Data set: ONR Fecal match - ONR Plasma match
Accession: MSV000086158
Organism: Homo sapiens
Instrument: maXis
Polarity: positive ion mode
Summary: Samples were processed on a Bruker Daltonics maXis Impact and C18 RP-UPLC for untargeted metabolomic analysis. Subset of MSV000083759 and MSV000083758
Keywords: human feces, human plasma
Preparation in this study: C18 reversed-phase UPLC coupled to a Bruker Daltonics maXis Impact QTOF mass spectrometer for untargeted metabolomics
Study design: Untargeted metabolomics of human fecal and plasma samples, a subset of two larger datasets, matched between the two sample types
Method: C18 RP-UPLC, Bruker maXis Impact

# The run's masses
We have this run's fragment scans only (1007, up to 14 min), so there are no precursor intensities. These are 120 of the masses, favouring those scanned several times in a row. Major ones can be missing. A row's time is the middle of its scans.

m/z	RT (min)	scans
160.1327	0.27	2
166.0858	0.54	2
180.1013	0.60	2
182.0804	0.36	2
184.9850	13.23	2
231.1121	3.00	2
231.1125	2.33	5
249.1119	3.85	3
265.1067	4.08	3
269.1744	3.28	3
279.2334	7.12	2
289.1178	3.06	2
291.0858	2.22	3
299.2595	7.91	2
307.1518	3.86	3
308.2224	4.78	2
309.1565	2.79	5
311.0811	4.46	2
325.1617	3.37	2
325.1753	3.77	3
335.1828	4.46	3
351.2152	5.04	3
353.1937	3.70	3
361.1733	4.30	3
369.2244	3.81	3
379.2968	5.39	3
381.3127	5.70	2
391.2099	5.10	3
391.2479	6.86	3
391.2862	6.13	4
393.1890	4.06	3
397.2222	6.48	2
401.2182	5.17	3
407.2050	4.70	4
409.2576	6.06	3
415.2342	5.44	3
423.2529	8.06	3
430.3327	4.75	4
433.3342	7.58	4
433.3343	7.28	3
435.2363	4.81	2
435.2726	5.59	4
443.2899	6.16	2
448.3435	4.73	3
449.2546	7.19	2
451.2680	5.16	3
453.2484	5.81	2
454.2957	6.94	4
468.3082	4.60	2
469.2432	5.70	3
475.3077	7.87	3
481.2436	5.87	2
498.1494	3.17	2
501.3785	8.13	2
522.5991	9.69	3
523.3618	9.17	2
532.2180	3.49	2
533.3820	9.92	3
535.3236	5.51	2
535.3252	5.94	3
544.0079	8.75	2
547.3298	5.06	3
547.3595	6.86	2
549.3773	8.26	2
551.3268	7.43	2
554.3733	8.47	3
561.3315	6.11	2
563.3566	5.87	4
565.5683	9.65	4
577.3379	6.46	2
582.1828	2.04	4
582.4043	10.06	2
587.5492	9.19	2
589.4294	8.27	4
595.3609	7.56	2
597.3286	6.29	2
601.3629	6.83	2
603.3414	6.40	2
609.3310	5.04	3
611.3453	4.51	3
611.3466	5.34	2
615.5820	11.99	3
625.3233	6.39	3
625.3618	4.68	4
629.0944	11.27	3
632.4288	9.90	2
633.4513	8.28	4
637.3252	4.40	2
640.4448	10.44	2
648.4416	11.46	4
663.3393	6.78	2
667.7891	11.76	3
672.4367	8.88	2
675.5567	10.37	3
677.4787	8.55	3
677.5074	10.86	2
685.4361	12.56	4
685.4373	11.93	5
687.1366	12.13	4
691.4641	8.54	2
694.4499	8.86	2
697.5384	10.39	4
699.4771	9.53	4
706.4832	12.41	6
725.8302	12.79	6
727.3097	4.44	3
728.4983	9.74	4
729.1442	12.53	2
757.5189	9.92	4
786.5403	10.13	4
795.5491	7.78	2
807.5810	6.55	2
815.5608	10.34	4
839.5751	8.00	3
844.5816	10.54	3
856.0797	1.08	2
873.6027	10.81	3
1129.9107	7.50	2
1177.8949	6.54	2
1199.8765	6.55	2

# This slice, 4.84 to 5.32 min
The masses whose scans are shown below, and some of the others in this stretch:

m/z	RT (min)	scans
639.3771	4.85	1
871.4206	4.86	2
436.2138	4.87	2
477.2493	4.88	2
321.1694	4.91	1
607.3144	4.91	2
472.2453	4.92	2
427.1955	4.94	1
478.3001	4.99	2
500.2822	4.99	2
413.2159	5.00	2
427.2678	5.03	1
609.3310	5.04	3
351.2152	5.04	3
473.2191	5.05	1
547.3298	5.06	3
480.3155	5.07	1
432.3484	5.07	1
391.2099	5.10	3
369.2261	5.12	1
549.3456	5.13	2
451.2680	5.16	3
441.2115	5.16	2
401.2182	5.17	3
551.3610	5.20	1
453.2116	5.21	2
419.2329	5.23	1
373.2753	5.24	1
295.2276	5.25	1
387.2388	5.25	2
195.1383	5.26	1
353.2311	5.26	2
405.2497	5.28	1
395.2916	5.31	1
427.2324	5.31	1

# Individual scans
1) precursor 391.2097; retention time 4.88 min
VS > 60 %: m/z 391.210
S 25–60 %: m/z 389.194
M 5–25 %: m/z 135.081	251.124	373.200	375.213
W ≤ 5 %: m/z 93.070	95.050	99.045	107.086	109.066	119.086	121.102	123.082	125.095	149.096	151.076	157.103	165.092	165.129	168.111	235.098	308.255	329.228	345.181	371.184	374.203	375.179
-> Best ion formula, uncertain: C20H32NaO6+. A better scan would help confirm this. Confidence 0.90.
Peak assignments: 93.070: C7H9+ | 95.050: C6H7O+ | 99.045: C5H7O2+ | 107.086: C8H11+ | 109.066: C7H9O+ | 119.086: C9H11+ | 121.102: C9H13+ | 123.082: C8H11O+ | 135.081: C9H11O+ | 151.076: C9H11O2+ | 157.103: C12H13+ | 165.092: C10H13O2+ | 165.129: C11H17O+ | 235.098: C13H15O4+ | 251.124: C12H20NaO4+ | 373.200: C20H30NaO5+ (H2O lost) | 375.179: C19H28NaO6+ (CH4 lost) | 391.210: C20H32NaO6+ (precursor)
Candidates for C20H32O6 [M+Na]+, with the chance of each: COC(=O)C(C)C1CCC(C)(C=CC(=O)C(C)(C)CCCC(C)=O)OO1 0.04 | CC(CCCC1(C)OCC2(CC(=O)O)CCC1O2)C(=O)C=CC(C)(C)O 0.04 | Picronolide, CCC1OC(=O)C(C)C(=O)C(C)C(O)C(C)CC(C)C(=O)C=CC1(C)O 0.04 | Platenolide A, CCC1CC(C)C(=O)C=CC=CCC(C)OC(=O)CC(O)C(OC)C1O 0.03 | not listed 0.85

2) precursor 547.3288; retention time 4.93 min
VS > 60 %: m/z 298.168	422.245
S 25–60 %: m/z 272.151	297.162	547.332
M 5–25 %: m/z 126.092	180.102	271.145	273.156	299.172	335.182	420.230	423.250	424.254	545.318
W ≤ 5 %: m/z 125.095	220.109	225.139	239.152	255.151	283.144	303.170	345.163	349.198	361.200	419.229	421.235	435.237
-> Ion C32H43N4O4+, likely [M+H]+ of C32H42N4O4; structure open. A better scan would help confirm this. Confidence 0.71.
Peak assignments: 126.092: C7H12NO+ | 180.102: C10H14NO2+ | 271.145: C16H19N2O2+ | 421.235: C27H33O4+ | 547.332: C32H43N4O4+ (precursor)

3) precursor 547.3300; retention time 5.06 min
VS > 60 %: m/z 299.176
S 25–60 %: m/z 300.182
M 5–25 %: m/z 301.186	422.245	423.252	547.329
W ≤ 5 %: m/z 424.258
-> Ion C32H43N4O4+, likely [M+H]+ of C32H42N4O4; structure open. A better scan would help confirm this. Confidence 0.75.
Peak assignments: 299.176: C18H23N2O2+ | 423.252: C27H35O4+ | 547.329: C32H43N4O4+ (precursor)

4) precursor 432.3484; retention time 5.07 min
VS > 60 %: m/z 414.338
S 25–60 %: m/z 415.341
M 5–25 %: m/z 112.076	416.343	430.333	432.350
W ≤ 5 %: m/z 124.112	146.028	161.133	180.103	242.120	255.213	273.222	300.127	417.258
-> [M+H]+ of C27H45NO3; a weak lead is CC1CNC2C(C)C3C(CC4C5CCC6CC(O)CCC6(C)C5CCC43C)OC2(O)C1 or something close to it. Confidence 0.51. Class: Steroids and steroid derivatives.
Peak assignments: 112.076: C6H10NO+ | 161.133: C12H17+ | 414.338: C27H44NO2+ (H2O lost) | 432.350: C27H46NO3+ (precursor)
Candidates for C27H45NO3 [M+H]+, with the chance of each: CC1CNC2C(C)C3C(CC4C5CCC6CC(O)CCC6(C)C5CCC43C)OC2(O)C1 0.35 | CC1CNC2(CC1O)OC1CC3C4CCC5CC(O)CCC5(C)C4CCC3(C)C1C2C 0.06 | Peimine, CC1CCC2N(C1)CC1C3CC4C(CC(O)C5CC(O)CCC54C)C3CCC1C2(C)O 0.03 | not listed 0.56

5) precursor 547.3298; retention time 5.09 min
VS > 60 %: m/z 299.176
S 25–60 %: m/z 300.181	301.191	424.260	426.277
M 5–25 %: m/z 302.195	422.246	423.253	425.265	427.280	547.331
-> Ion C32H43N4O4+, likely [M+H]+ of C32H42N4O4; structure open. Confidence 0.73. Class: Tetrapyrroles and derivatives.
Peak assignments: 299.176: C18H23N2O2+ | 423.253: C27H35O4+ | 547.331: C32H43N4O4+ (precursor)

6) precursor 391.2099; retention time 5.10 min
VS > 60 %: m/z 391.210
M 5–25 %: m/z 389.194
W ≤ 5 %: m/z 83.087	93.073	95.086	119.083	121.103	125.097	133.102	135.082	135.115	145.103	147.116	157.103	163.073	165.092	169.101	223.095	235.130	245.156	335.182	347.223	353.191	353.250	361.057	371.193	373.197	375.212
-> Best ion formula, uncertain: C20H32NaO6+. Confidence 0.56.
Peak assignments: 83.087: C6H11+ | 95.086: C7H11+ | 121.103: C9H13+ | 125.097: C8H13O+ | 133.102: C10H13+ | 135.082: C9H11O+ | 145.103: C11H13+ | 157.103: C12H13+ | 163.073: C8H12NaO2+ | 165.092: C10H13O2+ | 235.130: C12H20NaO3+ | 245.156: C16H21O2+ | 335.182: C17H28NaO5+ (C3H4O lost) | 347.223: C19H32NaO4+ (CO2 lost) | 353.191: C17H30NaO6+ (C3H2 lost) | 373.197: C20H30NaO5+ (H2O lost) | 391.210: C20H32NaO6+ (precursor)

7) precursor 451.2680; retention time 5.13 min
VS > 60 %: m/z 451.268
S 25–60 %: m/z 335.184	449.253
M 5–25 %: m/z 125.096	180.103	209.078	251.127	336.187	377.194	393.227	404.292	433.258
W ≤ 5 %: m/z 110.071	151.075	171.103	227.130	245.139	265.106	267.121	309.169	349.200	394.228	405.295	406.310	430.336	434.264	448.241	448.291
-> Best ion formula, uncertain: C23H40NaO7+. Confidence 0.59.
Peak assignments: 125.096: C8H13O+ | 171.103: C9H15O3+ | 209.078: C9H14NaO4+ | 227.130: C12H19O4+ | 265.106: C12H18NaO5+ | 335.184: C17H28NaO5+ | 377.194: C19H30NaO6+ (C4H10O lost) | 433.258: C23H38NaO6+ (H2O lost) | 451.268: C23H40NaO7+ (precursor)

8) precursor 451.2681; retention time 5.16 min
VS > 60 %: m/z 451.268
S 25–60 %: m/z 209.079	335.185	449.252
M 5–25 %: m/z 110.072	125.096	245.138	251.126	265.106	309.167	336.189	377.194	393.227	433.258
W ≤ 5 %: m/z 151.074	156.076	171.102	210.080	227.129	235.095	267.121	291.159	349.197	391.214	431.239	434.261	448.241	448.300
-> Best ion formula, uncertain: C23H40NaO7+. Confidence 0.59.
Peak assignments: 125.096: C8H13O+ | 151.074: C7H12NaO2+ | 171.102: C9H15O3+ | 209.079: C9H14NaO4+ | 265.106: C12H18NaO5+ | 291.159: C15H24NaO4+ | 309.167: C15H26NaO5+ | 335.185: C17H28NaO5+ | 349.197: C18H30NaO5+ | 377.194: C19H30NaO6+ (C4H10O lost) | 391.214: C20H32NaO6+ (C3H8O lost) | 433.258: C23H38NaO6+ (H2O lost) | 451.268: C23H40NaO7+ (precursor)

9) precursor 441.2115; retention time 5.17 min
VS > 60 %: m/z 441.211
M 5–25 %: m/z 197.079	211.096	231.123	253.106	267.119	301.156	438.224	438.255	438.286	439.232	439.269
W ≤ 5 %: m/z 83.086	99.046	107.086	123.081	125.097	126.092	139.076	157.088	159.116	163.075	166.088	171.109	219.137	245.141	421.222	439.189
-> Best ion formula, uncertain: C20H34NaO9+.
Peak assignments: 83.086: C6H11+ | 99.046: C5H7O2+ | 107.086: C8H11+ | 123.081: C8H11O+ | 125.097: C8H13O+ | 139.076: C8H11O2+ | 157.088: C8H13O3+ | 197.079: C8H14NaO4+ | 245.141: C12H21O5+ | 267.119: C12H20NaO5+ | 441.211: C20H34NaO9+ (precursor)

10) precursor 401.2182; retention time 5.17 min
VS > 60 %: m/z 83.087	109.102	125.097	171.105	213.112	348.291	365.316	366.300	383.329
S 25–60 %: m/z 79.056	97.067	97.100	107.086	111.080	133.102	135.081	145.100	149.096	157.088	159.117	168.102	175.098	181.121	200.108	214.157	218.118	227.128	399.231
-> Small ions: 107.086 C8H11+, 97.100 C7H13+, 97.067 C6H9O+, 83.087 C6H11+, 79.056 C6H7+.

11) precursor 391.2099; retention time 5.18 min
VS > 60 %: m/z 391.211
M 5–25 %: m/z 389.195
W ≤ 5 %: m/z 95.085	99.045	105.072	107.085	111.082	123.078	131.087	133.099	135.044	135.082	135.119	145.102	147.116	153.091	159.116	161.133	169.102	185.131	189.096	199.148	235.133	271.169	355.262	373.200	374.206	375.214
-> Losses from the precursor: H2O to 373.200. Small ions: 135.119 C10H15+.

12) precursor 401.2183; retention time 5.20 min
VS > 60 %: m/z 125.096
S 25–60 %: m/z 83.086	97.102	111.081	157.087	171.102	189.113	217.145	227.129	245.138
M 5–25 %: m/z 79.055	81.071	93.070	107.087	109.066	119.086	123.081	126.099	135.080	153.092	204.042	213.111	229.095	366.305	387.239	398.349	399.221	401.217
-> Best ion formula, uncertain: C20H33O8+. Confidence 0.78.
Peak assignments: 79.055: C6H7+ | 81.071: C6H9+ | 83.086: C6H11+ | 93.070: C7H9+ | 97.102: C7H13+ | 107.087: C8H11+ | 109.066: C7H9O+ | 111.081: C7H11O+ | 119.086: C9H11+ | 123.081: C8H11O+ | 125.096: C8H13O+ | 135.080: C9H11O+ | 153.092: C9H13O2+ | 157.087: C8H13O3+ | 171.102: C9H15O3+ | 189.113: C9H17O4+ | 213.111: C11H17O4+ | 217.145: C11H21O4+ | 227.129: C12H19O4+ | 229.095: C7H17O8+ | 245.138: C12H21O5+ | 401.217: C20H33O8+ (precursor)

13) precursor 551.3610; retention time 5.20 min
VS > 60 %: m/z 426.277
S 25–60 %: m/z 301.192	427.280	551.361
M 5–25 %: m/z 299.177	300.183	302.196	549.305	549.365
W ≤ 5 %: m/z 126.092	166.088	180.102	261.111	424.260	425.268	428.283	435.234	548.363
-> Best ion formula, uncertain: C32H47N4O4+. Confidence 0.50.
Peak assignments: 126.092: C7H12NO+ | 299.177: C18H23N2O2+ | 301.192: C18H25N2O2+ | 551.361: C32H47N4O4+ (precursor)

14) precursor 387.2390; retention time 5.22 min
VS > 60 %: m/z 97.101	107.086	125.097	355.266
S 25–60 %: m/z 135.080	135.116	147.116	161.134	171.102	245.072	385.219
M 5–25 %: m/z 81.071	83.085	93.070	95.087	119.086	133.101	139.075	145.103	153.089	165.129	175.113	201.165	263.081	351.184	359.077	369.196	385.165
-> Best ion formula, uncertain: C20H35O7+. Confidence 0.72.
Peak assignments: 81.071: C6H9+ | 83.085: C6H11+ | 93.070: C7H9+ | 95.087: C7H11+ | 97.101: C7H13+ | 107.086: C8H11+ | 119.086: C9H11+ | 125.097: C8H13O+ | 133.101: C10H13+ | 135.080: C9H11O+ | 135.116: C10H15+ | 139.075: C8H11O2+ | 145.103: C11H13+ | 147.116: C11H15+ | 161.134: C12H17+ | 165.129: C11H17O+ | 171.102: C9H15O3+ | 175.113: C12H15O+ | 201.165: C15H21+

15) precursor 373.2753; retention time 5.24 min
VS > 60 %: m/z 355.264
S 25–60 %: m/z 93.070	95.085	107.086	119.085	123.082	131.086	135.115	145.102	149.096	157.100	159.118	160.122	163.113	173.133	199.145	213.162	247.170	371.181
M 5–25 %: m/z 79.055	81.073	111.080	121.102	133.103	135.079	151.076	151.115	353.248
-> The ion is C24H37O3+. Confidence 0.99.
Peak assignments: 79.055: C6H7+ | 93.070: C7H9+ | 95.085: C7H11+ | 107.086: C8H11+ | 111.080: C7H11O+ | 119.085: C9H11+ | 121.102: C9H13+ | 123.082: C8H11O+ | 131.086: C10H11+ | 133.103: C10H13+ | 135.079: C9H11O+ | 145.102: C11H13+ | 149.096: C10H13O+ | 151.076: C9H11O2+ | 157.100: C12H13+ | 159.118: C12H15+ | 163.113: C11H15O+ | 173.133: C13H17+ | 213.162: C16H21+ | 247.170: C16H23O2+ | 355.264: C24H35O2+ (H2O lost)
Candidates for C24H38O4 [M+H-H2O]+, with the chance of each: 7alpha-hydroxy-3-oxo-5beta-cholan-24-oate, CC(CCC(=O)O)C1CCC2C3C(O)CC4CC(=O)CCC4(C)C3CCC12C 0.06 | 3beta,6beta-Dihydroxychol-4-en-24-oic Acid, CC(CCC(=O)O)C1CCC2C3CC(O)C4=CC(O)CCC4(C)C3CCC12C 0.05 | not listed 0.89

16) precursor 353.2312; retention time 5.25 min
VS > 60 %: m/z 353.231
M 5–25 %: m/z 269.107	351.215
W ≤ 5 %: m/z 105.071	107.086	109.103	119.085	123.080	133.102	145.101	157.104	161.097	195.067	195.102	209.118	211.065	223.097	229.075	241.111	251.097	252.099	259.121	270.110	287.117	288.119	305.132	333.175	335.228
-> The ion is C18H34NaO5+.

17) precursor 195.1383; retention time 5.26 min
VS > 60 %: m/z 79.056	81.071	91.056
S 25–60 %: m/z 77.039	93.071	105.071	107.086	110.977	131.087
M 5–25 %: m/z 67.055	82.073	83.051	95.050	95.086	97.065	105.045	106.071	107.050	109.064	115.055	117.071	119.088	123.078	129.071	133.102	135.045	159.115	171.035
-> The ion is C12H19O2+. Confidence 1.00.
Peak assignments: 67.055: C5H7+ | 77.039: C6H5+ | 79.056: C6H7+ | 81.071: C6H9+ | 83.051: C5H7O+ | 91.056: C7H7+ | 93.071: C7H9+ | 95.050: C6H7O+ | 95.086: C7H11+ | 97.065: C6H9O+ (C6H10O lost) | 105.071: C8H9+ (C4H10O2 lost) | 107.050: C7H7O+ (C5H12O lost) | 107.086: C8H11+ (C4H8O2 lost) | 109.064: C7H9O+ (C5H10O lost) | 115.055: C9H7+ | 117.071: C9H9+ | 129.071: C10H9+ | 131.087: C10H11+ | 133.102: C10H13+ (C2H6O2 lost) | 159.115: C12H15+ (2 H2O lost)

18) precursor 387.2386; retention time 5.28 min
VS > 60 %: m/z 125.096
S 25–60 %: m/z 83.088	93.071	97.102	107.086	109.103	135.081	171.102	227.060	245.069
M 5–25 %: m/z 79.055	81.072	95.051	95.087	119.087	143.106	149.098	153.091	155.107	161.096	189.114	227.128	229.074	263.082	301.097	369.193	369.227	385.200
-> The ion is C20H35O7+. Confidence 0.94.
Peak assignments: 79.055: C6H7+ | 81.072: C6H9+ | 83.088: C6H11+ | 93.071: C7H9+ | 95.051: C6H7O+ | 95.087: C7H11+ | 97.102: C7H13+ | 107.086: C8H11+ | 109.103: C8H13+ | 119.087: C9H11+ | 125.096: C8H13O+ | 135.081: C9H11O+ | 143.106: C8H15O2+ | 149.098: C10H13O+ | 153.091: C9H13O2+ | 155.107: C9H15O2+ | 161.096: C11H13O+ | 171.102: C9H15O3+ | 189.114: C9H17O4+ | 227.128: C12H19O4+ | 245.069: C10H13O7+ | 369.227: C20H33O6+ (H2O lost)

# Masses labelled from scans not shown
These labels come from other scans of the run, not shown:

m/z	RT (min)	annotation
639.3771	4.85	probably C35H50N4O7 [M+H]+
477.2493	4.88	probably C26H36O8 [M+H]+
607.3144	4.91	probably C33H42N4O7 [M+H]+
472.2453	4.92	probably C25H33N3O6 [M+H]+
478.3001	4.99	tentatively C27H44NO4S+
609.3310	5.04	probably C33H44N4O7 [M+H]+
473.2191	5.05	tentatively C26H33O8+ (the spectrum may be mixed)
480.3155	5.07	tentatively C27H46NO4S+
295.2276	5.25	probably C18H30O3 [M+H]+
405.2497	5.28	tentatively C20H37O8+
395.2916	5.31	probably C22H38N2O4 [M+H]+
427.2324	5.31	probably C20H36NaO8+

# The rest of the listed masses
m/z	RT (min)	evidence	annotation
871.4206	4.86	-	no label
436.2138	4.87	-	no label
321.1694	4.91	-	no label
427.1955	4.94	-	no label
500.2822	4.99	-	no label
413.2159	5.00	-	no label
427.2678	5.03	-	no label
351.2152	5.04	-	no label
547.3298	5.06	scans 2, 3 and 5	probably C32H42N4O4 [M+H]+
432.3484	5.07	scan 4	tentatively CC1CNC2C(C)C3C(CC4C5CCC6CC(O)CCC6(C)C5CCC43C)OC2(O)C1 or an isomer, C27H45NO3 [M+H]+
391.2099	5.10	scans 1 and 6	tentatively C20H32NaO6+
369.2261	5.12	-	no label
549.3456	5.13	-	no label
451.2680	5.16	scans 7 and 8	tentatively C23H40NaO7+
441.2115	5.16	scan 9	tentatively C20H34NaO9+
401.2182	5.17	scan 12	tentatively C20H33O8+
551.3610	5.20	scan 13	tentatively C32H47N4O4+
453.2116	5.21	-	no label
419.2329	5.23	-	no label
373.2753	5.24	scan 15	C24H37O3+
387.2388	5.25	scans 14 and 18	tentatively C20H35O7+
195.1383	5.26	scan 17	C12H19O2+
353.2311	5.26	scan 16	probably C18H34NaO5+